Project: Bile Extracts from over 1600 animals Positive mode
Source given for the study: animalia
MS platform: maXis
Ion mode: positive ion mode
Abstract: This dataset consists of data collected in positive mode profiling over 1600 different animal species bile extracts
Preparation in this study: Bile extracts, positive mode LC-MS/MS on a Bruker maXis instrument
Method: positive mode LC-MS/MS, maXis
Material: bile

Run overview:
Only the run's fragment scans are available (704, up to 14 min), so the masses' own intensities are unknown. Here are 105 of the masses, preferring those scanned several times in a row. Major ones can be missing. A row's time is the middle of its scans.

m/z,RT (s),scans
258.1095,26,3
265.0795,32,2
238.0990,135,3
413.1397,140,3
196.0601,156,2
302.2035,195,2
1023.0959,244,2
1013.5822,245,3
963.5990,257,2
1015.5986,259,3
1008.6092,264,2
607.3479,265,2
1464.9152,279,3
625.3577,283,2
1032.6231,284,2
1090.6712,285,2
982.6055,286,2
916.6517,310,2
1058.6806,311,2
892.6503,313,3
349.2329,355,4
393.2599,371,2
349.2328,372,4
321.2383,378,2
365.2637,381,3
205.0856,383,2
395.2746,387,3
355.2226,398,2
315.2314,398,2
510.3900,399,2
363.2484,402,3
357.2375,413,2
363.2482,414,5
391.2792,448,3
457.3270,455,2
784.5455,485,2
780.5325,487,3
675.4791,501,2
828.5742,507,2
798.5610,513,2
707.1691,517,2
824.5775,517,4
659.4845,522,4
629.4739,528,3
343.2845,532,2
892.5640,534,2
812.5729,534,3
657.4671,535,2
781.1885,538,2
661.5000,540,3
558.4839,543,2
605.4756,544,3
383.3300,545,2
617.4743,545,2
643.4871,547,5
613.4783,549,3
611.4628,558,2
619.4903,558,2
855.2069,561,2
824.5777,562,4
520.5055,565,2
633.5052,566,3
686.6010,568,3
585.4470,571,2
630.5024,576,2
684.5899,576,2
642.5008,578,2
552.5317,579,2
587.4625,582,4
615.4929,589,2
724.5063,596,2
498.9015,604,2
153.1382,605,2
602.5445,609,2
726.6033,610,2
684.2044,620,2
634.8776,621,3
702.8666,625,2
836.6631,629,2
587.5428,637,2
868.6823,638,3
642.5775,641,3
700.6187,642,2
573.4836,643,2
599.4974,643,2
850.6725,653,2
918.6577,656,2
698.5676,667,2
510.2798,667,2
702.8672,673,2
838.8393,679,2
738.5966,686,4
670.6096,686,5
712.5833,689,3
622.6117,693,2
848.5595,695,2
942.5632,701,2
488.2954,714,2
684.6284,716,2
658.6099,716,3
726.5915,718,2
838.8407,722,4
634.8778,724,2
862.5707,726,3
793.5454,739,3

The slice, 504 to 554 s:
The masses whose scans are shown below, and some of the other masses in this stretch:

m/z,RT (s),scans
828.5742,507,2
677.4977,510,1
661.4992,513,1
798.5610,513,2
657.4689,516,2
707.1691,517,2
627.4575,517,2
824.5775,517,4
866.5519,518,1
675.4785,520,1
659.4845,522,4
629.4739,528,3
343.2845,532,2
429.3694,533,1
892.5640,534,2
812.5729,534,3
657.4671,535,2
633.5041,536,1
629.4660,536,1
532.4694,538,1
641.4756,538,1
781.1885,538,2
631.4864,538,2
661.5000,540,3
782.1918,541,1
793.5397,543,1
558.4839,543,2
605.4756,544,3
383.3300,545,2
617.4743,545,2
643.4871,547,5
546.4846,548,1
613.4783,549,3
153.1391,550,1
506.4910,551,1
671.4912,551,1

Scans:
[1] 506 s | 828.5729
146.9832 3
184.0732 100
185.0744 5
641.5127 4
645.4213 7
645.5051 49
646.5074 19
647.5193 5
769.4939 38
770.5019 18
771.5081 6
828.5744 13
Tentative composition C43H84NNaO10P+. Another ion of the same compound would help confirm this.
Assigned peaks: m/z 769.4939 C40H75NaO10P+; m/z 828.5744 C43H84NNaO10P+ precursor

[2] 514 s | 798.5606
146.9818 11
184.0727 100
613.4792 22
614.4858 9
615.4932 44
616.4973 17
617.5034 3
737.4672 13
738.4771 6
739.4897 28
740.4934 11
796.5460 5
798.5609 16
Composition C42H82NNaO9P+; not identified further. Class: Glycerophospholipids.
Assigned peaks: m/z 146.9818 C2H5NaO4P+; m/z 739.4897 C39H73NaO9P+; m/z 798.5609 C42H82NNaO9P+ precursor

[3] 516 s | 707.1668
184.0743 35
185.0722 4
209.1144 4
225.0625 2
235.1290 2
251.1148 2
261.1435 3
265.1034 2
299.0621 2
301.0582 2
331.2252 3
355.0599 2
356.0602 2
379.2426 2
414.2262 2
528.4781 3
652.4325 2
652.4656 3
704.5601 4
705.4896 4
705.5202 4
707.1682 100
Likely siloxane background ion. A better scan would help confirm this.

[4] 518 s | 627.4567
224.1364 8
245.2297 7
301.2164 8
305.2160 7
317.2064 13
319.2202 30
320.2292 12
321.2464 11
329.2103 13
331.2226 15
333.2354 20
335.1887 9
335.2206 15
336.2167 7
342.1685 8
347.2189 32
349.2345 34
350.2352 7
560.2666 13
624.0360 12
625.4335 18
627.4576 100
Tentative composition C39H63O6+. A better scan would help confirm this.

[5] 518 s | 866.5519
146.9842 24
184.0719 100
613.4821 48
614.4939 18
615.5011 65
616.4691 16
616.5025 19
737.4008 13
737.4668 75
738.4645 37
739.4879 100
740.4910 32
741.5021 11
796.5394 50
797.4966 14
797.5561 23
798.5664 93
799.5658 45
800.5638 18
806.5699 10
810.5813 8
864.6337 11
Tentative composition C45H82NNaO11P+. Another ion of the same compound would help confirm this.
Assigned peaks: m/z 146.9842 C4H4O4P+; m/z 737.4008 C37H63NaO11P+

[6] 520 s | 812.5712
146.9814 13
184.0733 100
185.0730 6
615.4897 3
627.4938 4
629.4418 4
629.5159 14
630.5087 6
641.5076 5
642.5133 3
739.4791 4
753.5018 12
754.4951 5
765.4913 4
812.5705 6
Tentative composition C45H83NO9P+.
Assigned peaks: m/z 184.0733 C5H15NO4P+; m/z 630.5087 C39H68NO5+; m/z 641.5076 C34H74O8P+; m/z 753.5018 C42H74O9P+; m/z 754.4951 C41H73NO9P+; m/z 812.5705 C45H83NO9P+ precursor

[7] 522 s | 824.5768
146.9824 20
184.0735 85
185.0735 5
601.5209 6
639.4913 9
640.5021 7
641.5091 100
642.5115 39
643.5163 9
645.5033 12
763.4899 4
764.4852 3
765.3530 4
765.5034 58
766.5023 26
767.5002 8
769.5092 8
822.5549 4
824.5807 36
A weak lead: PC 36:2;O, C44H84NO9P, [M+Na]+.
Assigned peaks: m/z 146.9824 C2H5NaO4P+; m/z 765.5034 C41H75NaO9P+; m/z 766.5023 C40H74NNaO9P+; m/z 824.5807 C44H84NNaO9P+ precursor

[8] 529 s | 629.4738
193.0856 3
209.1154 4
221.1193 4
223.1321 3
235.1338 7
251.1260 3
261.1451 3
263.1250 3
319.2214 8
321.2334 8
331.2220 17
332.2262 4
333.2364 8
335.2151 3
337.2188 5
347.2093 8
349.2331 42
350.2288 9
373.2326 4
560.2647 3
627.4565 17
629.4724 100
Tentative composition C37H66NaO6+. Another ion of the same compound would help confirm this.
Assigned peaks: m/z 193.0856 C11H13O3+; m/z 235.1338 C14H19O3+; m/z 261.1451 C14H22NaO3+; m/z 263.1250 C13H20NaO4+; m/z 331.2220 C19H32NaO3+; m/z 337.2188 C23H29O2+; m/z 349.2331 C19H34NaO4+; m/z 373.2326 C21H34NaO4+; m/z 629.4724 C37H66NaO6+ precursor

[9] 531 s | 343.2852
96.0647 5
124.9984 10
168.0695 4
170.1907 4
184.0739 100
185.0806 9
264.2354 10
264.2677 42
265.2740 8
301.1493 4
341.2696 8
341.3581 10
Formula candidates: C21H35N4+, score 0.11. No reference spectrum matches.

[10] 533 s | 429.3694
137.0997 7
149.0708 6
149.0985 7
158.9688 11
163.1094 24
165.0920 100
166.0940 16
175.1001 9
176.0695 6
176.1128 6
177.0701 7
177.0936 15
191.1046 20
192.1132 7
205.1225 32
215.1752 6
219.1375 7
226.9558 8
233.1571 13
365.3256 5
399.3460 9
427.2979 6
Composition C29H49O2+; not identified further. A better scan would help confirm this.
Assigned peaks: m/z 165.0920 C10H13O2+; m/z 205.1225 C13H17O2+; m/z 219.1375 C14H19O2+

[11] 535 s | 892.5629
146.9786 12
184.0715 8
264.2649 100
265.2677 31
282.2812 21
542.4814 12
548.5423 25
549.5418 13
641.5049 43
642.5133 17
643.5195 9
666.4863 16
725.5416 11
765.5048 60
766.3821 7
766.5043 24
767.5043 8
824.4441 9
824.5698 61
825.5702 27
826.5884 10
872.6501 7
Tentative composition C47H84NNaO11P+. Another ion of the same compound would help confirm this.
Assigned peaks: m/z 264.2649 C16H35NNa+; m/z 282.2812 C18H36NO+; m/z 549.5418 C40H69+

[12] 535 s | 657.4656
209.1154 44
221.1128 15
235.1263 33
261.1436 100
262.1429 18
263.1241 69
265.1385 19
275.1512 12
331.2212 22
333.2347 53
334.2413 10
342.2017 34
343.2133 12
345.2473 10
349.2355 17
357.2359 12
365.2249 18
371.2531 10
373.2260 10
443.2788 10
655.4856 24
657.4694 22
Composition C38H66NaO7+; not identified further. A better scan would help confirm this.

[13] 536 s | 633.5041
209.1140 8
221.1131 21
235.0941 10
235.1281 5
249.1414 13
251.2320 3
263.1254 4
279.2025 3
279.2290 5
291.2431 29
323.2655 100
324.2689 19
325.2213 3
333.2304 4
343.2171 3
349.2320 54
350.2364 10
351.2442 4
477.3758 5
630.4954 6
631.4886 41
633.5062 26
Tentative composition C39H69O6+. A better scan would help confirm this. Some main peaks are unassigned, so the spectrum may be mixed.

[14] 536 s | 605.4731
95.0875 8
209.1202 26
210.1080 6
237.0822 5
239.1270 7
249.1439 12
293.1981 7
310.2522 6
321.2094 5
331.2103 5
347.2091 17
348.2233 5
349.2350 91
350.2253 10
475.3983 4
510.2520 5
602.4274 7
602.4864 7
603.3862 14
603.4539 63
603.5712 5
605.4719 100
Tentative composition C37H65O6+. A better scan would help confirm this.

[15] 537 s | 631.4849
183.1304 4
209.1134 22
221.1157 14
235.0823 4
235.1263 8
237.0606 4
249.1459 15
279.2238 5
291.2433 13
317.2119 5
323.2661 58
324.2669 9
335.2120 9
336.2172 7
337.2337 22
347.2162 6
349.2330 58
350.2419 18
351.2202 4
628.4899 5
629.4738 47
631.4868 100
Composition C37H68NaO6+; not identified further. A better scan would help confirm this.

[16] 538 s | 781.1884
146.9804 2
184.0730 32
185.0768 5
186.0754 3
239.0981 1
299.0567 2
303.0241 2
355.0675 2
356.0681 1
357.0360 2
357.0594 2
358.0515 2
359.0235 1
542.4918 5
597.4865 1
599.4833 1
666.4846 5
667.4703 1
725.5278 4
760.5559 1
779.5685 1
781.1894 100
Likely siloxane background ion. A better scan would help confirm this.

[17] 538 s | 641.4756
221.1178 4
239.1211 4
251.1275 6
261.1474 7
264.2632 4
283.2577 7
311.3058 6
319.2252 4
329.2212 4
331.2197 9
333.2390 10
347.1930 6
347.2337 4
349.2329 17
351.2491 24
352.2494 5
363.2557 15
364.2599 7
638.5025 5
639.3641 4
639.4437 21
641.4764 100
Tentative composition C40H65O6+. A better scan would help confirm this.

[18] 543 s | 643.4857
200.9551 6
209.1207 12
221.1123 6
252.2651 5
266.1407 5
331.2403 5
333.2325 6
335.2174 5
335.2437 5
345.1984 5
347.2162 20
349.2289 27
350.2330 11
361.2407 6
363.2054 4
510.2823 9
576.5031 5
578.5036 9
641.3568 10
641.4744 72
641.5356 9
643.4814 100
Formula candidates: C35H67N2O8+, score 0.12. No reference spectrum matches.

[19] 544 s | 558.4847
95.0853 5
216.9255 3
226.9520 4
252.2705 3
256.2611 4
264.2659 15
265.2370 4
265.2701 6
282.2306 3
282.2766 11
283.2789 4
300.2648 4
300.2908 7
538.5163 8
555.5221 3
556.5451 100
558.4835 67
Tentative composition C36H64NO3+. A better scan would help confirm this.

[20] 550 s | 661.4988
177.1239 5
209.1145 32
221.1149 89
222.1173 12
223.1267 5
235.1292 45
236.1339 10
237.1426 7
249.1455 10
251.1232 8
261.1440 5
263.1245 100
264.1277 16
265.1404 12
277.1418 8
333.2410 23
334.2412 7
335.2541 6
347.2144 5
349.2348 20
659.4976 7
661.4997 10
Formula candidates: C35H69N2O9+, score 0.15. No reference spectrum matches.

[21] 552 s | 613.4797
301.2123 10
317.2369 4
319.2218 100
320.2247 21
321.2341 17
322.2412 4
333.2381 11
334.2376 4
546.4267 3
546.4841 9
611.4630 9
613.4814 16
Tentative composition C39H65O5+. A better scan would help confirm this. Some main peaks are unassigned, so the spectrum may be mixed.

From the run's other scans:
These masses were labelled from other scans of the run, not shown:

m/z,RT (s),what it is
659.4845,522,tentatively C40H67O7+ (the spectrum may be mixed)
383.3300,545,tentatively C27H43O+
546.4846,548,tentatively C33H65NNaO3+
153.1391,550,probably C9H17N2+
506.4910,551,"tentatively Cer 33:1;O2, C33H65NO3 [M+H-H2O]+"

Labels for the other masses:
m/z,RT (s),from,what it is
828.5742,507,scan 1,tentatively C43H84NNaO10P+
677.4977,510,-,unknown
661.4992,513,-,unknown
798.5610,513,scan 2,C42H82NNaO9P+
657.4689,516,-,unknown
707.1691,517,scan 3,probably a siloxane background ion
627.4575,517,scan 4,tentatively C39H63O6+
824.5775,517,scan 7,"tentatively PC 36:2;O, C44H84NO9P [M+Na]+"
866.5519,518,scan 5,tentatively C45H82NNaO11P+
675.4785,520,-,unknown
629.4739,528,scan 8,tentatively C37H66NaO6+
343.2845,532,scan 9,unknown
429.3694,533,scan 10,probably C29H49O2+
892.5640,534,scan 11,tentatively C47H84NNaO11P+
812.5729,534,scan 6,tentatively C45H83NO9P+
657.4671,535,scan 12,probably C38H66NaO7+
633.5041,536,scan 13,tentatively C39H69O6+ (the spectrum may be mixed)
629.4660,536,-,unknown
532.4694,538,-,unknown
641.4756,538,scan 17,tentatively C40H65O6+
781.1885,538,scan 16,probably a siloxane background ion
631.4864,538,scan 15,probably C37H68NaO6+
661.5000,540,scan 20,unknown
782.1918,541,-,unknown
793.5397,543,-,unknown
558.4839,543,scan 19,tentatively C36H64NO3+
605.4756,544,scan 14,tentatively C37H65O6+
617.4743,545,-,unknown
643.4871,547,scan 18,unknown
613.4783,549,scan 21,tentatively C39H65O5+ (the spectrum may be mixed)
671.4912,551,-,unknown